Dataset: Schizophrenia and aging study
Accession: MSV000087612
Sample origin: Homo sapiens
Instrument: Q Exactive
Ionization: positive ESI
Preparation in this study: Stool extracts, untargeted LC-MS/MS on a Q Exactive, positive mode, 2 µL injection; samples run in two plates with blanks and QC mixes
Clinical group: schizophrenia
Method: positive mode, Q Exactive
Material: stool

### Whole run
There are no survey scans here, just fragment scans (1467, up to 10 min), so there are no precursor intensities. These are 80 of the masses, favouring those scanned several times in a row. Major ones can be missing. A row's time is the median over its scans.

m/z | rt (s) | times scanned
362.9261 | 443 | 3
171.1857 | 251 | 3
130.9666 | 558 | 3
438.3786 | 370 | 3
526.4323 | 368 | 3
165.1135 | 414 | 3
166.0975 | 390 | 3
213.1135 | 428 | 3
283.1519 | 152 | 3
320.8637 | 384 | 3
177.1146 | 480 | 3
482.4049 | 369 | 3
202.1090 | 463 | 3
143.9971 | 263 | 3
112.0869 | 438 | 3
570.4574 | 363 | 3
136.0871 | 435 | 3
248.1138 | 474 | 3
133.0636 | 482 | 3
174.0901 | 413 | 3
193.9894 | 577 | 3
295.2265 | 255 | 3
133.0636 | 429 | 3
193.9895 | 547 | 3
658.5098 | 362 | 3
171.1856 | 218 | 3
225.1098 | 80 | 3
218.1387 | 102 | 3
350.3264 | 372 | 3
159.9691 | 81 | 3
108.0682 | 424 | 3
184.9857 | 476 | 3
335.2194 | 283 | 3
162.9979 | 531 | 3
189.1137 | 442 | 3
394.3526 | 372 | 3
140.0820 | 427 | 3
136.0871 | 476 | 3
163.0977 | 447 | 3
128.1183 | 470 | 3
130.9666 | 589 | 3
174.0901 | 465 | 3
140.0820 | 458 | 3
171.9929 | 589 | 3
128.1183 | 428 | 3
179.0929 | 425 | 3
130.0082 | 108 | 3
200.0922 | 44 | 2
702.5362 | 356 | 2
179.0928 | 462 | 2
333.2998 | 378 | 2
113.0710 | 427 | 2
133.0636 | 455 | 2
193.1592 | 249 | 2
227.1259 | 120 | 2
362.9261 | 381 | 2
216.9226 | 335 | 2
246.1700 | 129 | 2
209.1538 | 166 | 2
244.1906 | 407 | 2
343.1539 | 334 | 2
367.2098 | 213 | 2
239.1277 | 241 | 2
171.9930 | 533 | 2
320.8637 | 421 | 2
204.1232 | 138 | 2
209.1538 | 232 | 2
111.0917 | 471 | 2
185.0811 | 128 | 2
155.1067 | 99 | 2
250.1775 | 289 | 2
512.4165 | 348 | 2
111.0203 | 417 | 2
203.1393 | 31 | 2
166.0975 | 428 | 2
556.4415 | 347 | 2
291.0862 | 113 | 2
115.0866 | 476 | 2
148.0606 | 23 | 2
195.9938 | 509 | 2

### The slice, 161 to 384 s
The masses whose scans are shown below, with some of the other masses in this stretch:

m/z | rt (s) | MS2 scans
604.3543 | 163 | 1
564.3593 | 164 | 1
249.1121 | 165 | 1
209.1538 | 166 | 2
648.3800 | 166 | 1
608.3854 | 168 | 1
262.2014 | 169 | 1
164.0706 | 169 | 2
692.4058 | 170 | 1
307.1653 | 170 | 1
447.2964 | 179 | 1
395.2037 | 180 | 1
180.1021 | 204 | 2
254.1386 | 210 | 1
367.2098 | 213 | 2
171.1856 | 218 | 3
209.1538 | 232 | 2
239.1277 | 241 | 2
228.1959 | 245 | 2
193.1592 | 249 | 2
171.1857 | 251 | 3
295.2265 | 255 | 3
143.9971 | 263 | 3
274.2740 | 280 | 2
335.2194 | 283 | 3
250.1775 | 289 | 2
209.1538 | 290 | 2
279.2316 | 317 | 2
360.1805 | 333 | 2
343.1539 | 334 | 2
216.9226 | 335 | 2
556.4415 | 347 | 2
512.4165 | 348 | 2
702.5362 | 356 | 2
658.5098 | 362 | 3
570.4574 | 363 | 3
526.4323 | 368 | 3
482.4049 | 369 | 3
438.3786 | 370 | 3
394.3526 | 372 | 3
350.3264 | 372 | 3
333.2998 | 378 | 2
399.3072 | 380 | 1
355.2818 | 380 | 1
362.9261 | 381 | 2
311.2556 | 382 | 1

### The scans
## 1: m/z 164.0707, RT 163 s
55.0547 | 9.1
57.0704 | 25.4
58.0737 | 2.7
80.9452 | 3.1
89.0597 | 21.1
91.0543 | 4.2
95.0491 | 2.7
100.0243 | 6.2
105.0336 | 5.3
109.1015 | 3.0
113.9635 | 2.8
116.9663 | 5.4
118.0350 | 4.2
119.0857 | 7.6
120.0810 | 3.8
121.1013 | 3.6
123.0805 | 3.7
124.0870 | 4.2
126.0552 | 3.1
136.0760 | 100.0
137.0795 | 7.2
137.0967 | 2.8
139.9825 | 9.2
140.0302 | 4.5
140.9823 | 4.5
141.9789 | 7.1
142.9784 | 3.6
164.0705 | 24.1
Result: Composition C9H10NO2+; not identified further. (p = 1.00).
Assigned peaks:
  55.0547 C4H7+
  91.0543 C7H7+ loss of C2H3NO2
  105.0336 C7H5O+ loss of C2H5NO
  136.0760 C8H10NO+ loss of CO
  164.0705 precursor
Candidates for C9H11NO3 [M+H-H2O]+, with the chance of each:
  15% Tyrosine, NC(Cc1ccc(O)cc1)C(=O)O
  85% other

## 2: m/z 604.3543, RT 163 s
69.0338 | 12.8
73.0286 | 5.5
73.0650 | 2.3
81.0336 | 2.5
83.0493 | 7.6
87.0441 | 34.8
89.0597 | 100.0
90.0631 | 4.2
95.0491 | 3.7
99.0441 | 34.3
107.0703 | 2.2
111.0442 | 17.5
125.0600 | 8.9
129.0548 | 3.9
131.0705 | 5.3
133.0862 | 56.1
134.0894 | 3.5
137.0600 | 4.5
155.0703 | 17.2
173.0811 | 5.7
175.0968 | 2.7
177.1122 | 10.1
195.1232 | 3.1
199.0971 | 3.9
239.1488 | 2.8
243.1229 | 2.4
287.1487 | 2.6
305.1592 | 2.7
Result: C26H54NO14+; most likely C26H50O14 as [M+NH4]+. No structure assigned. (p = 0.96).
Assigned peaks:
  69.0338 C4H5O+
  73.0286 C3H5O2+
  83.0493 C5H7O+
  87.0441 C4H7O2+
  89.0597 C4H9O2+
  99.0441 C5H7O2+
  111.0442 C6H7O2+
  125.0600 C7H9O2+
  131.0705 C6H11O3+
  133.0862 C6H13O3+
  137.0600 C8H9O2+
  155.0703 C8H11O3+
  173.0811 C8H13O4+
  177.1122 C8H17O4+

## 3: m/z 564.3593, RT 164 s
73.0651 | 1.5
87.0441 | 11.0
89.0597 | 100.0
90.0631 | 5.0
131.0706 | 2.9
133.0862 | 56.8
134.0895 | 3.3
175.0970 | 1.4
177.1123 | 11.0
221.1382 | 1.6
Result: Putatively dodecaethylene glycol (C24H50O13, [M+NH4]+): OCCOCCOCCOCCOCCOCCOCCOCCOCCOCCOCCOCCO.
Assigned peaks:
  73.0651 C4H9O+
  87.0441 C4H7O2+
  89.0597 C4H9O2+ from *CCOCCO
  131.0706 C6H11O3+
  133.0862 C6H13O3+ from *CCOCCOCCO
  175.0970 C8H15O4+
  177.1123 C8H17O4+ from *CCOCCOCCOCCO
  221.1382 C10H21O5+ from *CCOCCOCCOCCOCCO

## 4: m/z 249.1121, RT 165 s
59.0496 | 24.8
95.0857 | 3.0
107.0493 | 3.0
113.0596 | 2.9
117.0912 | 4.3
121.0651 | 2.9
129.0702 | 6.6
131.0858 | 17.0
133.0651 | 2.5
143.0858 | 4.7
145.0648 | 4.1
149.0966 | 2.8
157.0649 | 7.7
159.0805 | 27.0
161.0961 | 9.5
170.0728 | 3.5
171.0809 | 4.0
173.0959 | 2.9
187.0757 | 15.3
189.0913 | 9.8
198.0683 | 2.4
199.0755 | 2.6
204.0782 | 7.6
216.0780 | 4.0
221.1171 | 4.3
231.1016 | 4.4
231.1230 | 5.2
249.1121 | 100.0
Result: Composition C14H17O4+; not identified further. (p = 1.00).
Assigned peaks:
  59.0496 C3H7O+
  95.0857 C7H11+
  107.0493 C7H7O+
  113.0596 C6H9O2+
  117.0912 C6H13O2+
  121.0651 C8H9O+
  129.0702 C10H9+
  131.0858 C10H11+
  133.0651 C9H9O+
  143.0858 C11H11+
  145.0648 C10H9O+
  149.0966 C10H13O+
  157.0649 C11H9O+ loss of C3H8O3
  159.0805 C11H11O+ loss of C3H6O3
  161.0961 C11H13O+ loss of C3H4O3
  170.0728 C12H10O+•
  171.0809 C12H11O+ loss of C2H6O3
  173.0959 C12H13O+ loss of C2H4O3
  187.0757 C12H11O2+ loss of C2H6O2
  189.0913 C12H13O2+ loss of C2H4O2
  199.0755 C13H11O2+
  204.0782 C12H12O3+•
  216.0780 C13H12O3+•
  221.1171 C13H17O3+ loss of CO
  231.1016 C14H15O3+ loss of H2O
  249.1121 precursor

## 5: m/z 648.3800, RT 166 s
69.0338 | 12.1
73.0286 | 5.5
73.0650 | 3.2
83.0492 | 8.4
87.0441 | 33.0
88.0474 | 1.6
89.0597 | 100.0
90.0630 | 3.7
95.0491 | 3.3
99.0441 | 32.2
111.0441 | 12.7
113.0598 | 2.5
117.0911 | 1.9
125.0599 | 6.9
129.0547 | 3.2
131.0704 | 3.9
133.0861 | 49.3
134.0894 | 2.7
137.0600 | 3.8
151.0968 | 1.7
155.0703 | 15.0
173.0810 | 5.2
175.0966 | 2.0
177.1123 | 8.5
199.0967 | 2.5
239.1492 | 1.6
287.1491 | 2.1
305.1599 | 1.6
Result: C28H58NO15+; most likely C28H54O15 as [M+NH4]+. No structure assigned. (p = 0.96).
Assigned peaks:
  69.0338 C4H5O+
  73.0286 C3H5O2+
  83.0492 C5H7O+
  87.0441 C4H7O2+
  89.0597 C4H9O2+
  99.0441 C5H7O2+
  111.0441 C6H7O2+
  125.0599 C7H9O2+
  133.0861 C6H13O3+
  155.0703 C8H11O3+
  173.0810 C8H13O4+
  177.1123 C8H17O4+
Candidates for C28H54O15 [M+NH4]+, with the chance of each:
  14% OCCOCCOCCOCCOCCOCCOC1COC2C(OCCOCCOCCOCCOCCO)COC12 (in silico)
  86% other

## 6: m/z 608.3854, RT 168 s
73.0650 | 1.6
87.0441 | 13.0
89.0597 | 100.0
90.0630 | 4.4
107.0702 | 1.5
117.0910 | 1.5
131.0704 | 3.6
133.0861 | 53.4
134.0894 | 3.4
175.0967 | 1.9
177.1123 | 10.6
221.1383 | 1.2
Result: C26H54O14, [M+NH4]+: HO-PEG13-OH or an isomer (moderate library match). OCCOCCOCCOCCOCCOCCOCCOCCOCCOCCOCCOCCOCCO.
Assigned peaks:
  73.0650 C4H9O+
  87.0441 C4H7O2+
  89.0597 C4H9O2+
  117.0910 C6H13O2+
  133.0861 C6H13O3+
  177.1123 C8H17O4+
  221.1383 C10H21O5+

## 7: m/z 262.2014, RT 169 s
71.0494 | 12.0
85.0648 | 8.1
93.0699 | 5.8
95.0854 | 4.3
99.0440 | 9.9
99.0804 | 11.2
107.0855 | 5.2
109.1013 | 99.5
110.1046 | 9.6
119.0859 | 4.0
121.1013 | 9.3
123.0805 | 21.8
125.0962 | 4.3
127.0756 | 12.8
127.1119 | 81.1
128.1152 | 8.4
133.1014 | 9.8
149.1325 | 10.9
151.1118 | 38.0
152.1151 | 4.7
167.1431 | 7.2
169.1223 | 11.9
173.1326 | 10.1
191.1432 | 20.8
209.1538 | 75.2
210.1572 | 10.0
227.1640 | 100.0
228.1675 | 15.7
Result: C13H28NO4+; most likely C13H24O4 as [M+NH4]+. No structure assigned. (p = 0.99).
Assigned peaks:
  71.0494 C4H7O+
  85.0648 C5H9O+
  93.0699 C7H9+
  95.0854 C7H11+
  99.0440 C5H7O2+
  99.0804 C6H11O+
  107.0855 C8H11+
  109.1013 C8H13+
  121.1013 C9H13+
  123.0805 C8H11O+
  125.0962 C8H13O+
  127.0756 C7H11O2+
  127.1119 C8H15O+
  133.1014 C10H13+
  149.1325 C11H17+
  151.1118 C10H15O+
  167.1431 C11H19O+
  169.1223 C10H17O2+
  173.1326 C13H17+
  191.1432 C13H19O+
  209.1538 C13H21O2+ loss of 2 H2O + NH3
  227.1640 C13H23O3+ loss of H2O + NH3
Candidates for C13H24O4 [M+NH4]+, with the chance of each:
  11% CC(=O)CCC(O)C1(C)CCC(C(C)(C)O)O1
  89% other

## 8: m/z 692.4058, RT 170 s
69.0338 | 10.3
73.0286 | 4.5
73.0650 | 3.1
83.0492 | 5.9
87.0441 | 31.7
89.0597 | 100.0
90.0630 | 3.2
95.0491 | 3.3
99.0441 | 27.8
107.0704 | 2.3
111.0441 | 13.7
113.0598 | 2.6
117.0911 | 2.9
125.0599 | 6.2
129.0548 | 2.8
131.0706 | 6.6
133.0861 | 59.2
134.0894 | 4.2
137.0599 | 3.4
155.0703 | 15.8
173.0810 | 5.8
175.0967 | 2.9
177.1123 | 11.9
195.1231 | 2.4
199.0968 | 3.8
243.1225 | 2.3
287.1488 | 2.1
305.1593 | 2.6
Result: C30H62NO16+; most likely C30H58O16 as [M+NH4]+. No structure assigned. (p = 0.98).
Assigned peaks:
  69.0338 C4H5O+
  73.0286 C3H5O2+
  83.0492 C5H7O+
  87.0441 C4H7O2+
  89.0597 C4H9O2+
  99.0441 C5H7O2+
  111.0441 C6H7O2+
  125.0599 C7H9O2+
  131.0706 C6H11O3+
  133.0861 C6H13O3+
  155.0703 C8H11O3+
  173.0810 C8H13O4+
  177.1123 C8H17O4+

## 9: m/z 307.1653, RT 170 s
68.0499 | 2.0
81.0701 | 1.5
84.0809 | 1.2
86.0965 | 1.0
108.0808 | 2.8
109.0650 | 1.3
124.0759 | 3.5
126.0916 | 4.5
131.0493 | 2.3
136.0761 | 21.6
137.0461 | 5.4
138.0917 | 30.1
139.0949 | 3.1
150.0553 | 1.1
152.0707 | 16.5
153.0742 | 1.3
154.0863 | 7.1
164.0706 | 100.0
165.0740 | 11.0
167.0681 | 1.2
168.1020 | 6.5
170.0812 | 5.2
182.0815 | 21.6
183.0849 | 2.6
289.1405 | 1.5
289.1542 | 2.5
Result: Composition C16H23N2O4+; not identified further. (p = 0.99).
Assigned peaks:
  126.0916 C7H12NO+
  136.0761 C8H10NO+
  138.0917 C8H12NO+
  152.0707 C8H10NO2+
  154.0863 C8H12NO2+
  164.0706 C9H10NO2+
  168.1020 C9H14NO2+
  170.0812 C8H12NO3+
  182.0815 C9H12NO3+

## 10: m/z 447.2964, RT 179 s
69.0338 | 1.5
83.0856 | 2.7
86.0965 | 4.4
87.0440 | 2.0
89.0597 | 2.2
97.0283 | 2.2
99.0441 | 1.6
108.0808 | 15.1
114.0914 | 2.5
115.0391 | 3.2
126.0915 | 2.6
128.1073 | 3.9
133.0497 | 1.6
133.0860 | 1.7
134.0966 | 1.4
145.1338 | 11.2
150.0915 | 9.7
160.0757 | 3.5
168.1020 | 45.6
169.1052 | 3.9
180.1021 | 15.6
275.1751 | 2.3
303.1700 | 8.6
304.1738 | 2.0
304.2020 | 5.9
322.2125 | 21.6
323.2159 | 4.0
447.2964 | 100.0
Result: Tentative composition C24H39N4O4+. (p = 0.78).
Assigned peaks:
  83.0856 C6H11+
  86.0965 C5H12N+
  87.0440 C4H7O2+
  97.0283 C5H5O2+
  108.0808 C7H10N+
  114.0914 C6H12NO+
  115.0391 C5H7O3+
  126.0915 C7H12NO+
  128.1073 C7H14NO+
  145.1338 C7H17N2O+
  150.0915 C9H12NO+
  160.0757 C10H10NO+
  168.1020 C9H14NO2+
  180.1021 C10H14NO2+
  275.1751 C16H23N2O2+
  303.1700 C17H23N2O3+
  304.2020 C17H26N3O2+
  322.2125 C17H28N3O3+
  447.2964 precursor

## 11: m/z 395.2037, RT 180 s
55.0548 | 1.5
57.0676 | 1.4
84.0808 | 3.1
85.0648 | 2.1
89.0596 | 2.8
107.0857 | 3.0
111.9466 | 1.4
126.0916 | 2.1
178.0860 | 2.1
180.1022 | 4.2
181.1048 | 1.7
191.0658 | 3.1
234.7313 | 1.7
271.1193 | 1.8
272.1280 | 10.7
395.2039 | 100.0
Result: Low-mass fragments fit 126.0916 C7H12NO+, 107.0857 C8H11+, 89.0596 C4H9O2+, 85.0648 C5H9O+, 84.0808 C5H10N+, 55.0548 C4H7+. Often a marker: 89.0596 (polyethylene glycol unit), 84.0808 (lysine or pipecolate immonium); isomers are possible.

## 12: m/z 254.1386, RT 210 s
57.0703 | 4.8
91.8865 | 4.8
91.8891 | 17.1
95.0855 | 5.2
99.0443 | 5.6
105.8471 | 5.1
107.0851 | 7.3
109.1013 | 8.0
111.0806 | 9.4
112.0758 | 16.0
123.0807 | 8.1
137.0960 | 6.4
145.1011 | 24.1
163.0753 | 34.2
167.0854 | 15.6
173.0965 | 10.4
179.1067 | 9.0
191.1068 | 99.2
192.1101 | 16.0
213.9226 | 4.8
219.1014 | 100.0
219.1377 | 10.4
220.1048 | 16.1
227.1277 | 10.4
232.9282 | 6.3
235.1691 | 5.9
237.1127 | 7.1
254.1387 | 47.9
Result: [M+NH4]+ of C13H16O4, probably Ibuprofen carboxy acid, CC(Cc1ccc(C(C)C(=O)O)cc1)C(=O)O. (p = 0.88).
Assigned peaks:
  57.0703 C4H9+
  95.0855 C7H11+
  99.0443 C5H7O2+
  107.0851 C8H11+
  109.1013 C8H13+
  111.0806 C7H11O+
  123.0807 C8H11O+
  137.0960 C9H13O+
  145.1011 C11H13+
  163.0753 C10H11O2+ loss of C3H9NO2
  173.0965 C12H13O+
  179.1067 C11H15O2+ loss of C2H5NO2
  191.1068 C12H15O2+ loss of CH5NO2
  219.1014 C13H15O3+ loss of H2O + NH3
  227.1277 C12H19O4+ loss of HCN
  237.1127 C13H17O4+ loss of NH3
  254.1387 precursor
Candidates for C13H16O4 [M+NH4]+, with the chance of each:
  88% Ibuprofen carboxy acid, CC(Cc1ccc(C(C)C(=O)O)cc1)C(=O)O
  12% other

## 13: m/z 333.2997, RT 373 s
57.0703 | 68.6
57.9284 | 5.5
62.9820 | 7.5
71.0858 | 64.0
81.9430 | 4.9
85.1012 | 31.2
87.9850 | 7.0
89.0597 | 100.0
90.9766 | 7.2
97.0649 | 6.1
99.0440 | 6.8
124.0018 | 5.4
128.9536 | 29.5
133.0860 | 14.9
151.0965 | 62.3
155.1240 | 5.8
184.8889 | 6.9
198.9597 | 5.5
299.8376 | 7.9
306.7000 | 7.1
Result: Tentatively 2-[2-(2-tridecoxyethoxy)ethoxy]ethanol, CCCCCCCCCCCCCOCCOCCOCCO or a related isomer (C19H40O4, [M+H]+). (p = 0.62).
Assigned peaks:
  57.0703 C4H9+
  71.0858 C5H11+
  85.1012 C6H13+
  97.0649 C6H9O+
  99.0440 C5H7O2+
  151.0965 C6H15O4+

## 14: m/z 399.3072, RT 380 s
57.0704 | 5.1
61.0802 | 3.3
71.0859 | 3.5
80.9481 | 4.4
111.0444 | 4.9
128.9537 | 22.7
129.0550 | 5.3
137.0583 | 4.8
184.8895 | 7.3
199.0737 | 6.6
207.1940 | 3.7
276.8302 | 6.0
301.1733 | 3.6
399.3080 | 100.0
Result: Composition C21H44NaO5+; not identified further. Another ion of the same compound would help confirm this.

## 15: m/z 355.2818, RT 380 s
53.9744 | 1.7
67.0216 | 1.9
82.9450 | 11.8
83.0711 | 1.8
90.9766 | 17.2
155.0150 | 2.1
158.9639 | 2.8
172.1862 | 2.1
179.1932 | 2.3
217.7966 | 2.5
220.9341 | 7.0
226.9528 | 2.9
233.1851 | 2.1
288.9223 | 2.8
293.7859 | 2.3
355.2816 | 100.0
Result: Elutes with scan 13, and together they fit one molecule, C19H40O4, as [M+H]+ there and [M+Na]+ here. The ion is then C19H40NaO4+.

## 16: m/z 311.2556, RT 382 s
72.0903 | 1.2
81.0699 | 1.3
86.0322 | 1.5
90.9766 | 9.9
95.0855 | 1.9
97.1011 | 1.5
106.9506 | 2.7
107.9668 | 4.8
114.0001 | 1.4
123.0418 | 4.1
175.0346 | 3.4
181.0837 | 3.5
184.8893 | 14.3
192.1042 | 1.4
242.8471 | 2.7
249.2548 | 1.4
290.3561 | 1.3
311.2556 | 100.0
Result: Composition C17H36NaO3+; not identified further. Another ion of the same compound would help confirm this.

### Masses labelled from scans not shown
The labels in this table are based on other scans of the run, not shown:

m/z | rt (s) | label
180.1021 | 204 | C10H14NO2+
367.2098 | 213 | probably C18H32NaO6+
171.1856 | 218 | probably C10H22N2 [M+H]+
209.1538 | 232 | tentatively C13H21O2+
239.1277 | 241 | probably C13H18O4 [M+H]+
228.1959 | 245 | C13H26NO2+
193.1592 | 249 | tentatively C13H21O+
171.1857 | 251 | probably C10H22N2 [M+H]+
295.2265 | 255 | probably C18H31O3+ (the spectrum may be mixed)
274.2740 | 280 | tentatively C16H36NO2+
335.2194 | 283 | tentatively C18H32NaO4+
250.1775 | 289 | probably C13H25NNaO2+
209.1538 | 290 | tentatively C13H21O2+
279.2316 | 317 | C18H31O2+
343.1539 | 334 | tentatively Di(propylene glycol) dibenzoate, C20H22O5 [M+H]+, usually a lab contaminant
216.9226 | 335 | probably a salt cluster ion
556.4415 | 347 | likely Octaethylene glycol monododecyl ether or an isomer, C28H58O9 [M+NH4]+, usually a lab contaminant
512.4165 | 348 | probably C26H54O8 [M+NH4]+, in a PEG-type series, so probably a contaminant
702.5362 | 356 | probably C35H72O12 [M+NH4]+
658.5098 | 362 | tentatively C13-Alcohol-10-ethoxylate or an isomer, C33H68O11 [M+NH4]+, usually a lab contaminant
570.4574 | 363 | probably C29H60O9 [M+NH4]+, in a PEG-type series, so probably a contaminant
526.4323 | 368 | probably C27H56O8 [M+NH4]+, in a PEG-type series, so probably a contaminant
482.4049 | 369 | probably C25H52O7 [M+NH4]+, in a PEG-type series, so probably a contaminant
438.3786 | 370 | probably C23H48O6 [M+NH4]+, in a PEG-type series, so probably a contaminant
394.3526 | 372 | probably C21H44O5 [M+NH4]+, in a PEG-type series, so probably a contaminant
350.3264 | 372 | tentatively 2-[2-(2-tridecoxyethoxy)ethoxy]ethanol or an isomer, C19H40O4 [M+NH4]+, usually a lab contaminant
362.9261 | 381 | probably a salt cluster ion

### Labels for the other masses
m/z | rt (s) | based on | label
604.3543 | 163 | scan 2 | probably C26H50O14 [M+NH4]+, in a PEG-type series, so probably a contaminant
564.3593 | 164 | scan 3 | putatively dodecaethylene glycol, C24H50O13 [M+NH4]+, usually a lab contaminant
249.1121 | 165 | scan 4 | C14H17O4+
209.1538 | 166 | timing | probably [M+H-2H2O]+ of the molecule that gives 262.2014 (C13H24O4)
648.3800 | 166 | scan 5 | probably C28H54O15 [M+NH4]+, in a PEG-type series, so probably a contaminant
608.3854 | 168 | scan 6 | tentatively HO-PEG13-OH or an isomer, C26H54O14 [M+NH4]+, usually a lab contaminant
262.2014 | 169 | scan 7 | probably C13H24O4 [M+NH4]+
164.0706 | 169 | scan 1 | C9H10NO2+
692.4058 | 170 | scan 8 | probably C30H58O16 [M+NH4]+, in a PEG-type series, so probably a contaminant
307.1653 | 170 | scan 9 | C16H23N2O4+
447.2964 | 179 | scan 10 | tentatively C24H39N4O4+
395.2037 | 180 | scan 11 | unassigned
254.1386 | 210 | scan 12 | likely Ibuprofen carboxy acid, C13H16O4 [M+NH4]+
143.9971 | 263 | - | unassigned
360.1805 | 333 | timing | probably [M+NH4]+ of the molecule that gives 343.1539 (tentatively Di(propylene glycol) dibenzoate), usually a lab contaminant
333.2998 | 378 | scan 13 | tentatively 2-[2-(2-tridecoxyethoxy)ethoxy]ethanol or an isomer, C19H40O4 [M+H]+, usually a lab contaminant
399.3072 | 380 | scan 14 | probably C21H44NaO5+
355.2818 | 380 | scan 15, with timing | probably [M+Na]+ of the molecule that gives 333.2998 (tentatively 2-[2-(2-tridecoxyethoxy)ethoxy]ethanol or an isomer), usually a lab contaminant
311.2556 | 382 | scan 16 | probably C17H36NaO3+

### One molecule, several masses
- At 169 s, 2 masses probably come from one molecule, C13H24O4: 262.2014 [M+NH4]+ and 209.1538 [M+H-2H2O]+.
- At 334 s, 2 masses probably come from one molecule, tentatively Di(propylene glycol) dibenzoate (C20H22O5), usually a lab contaminant: 343.1539 [M+H]+ and 360.1805 [M+NH4]+.
- At 378 s, 2 masses probably come from one molecule, tentatively 2-[2-(2-tridecoxyethoxy)ethoxy]ethanol or an isomer (C19H40O4), usually a lab contaminant: 333.2998 [M+H]+ and 355.2818 [M+Na]+.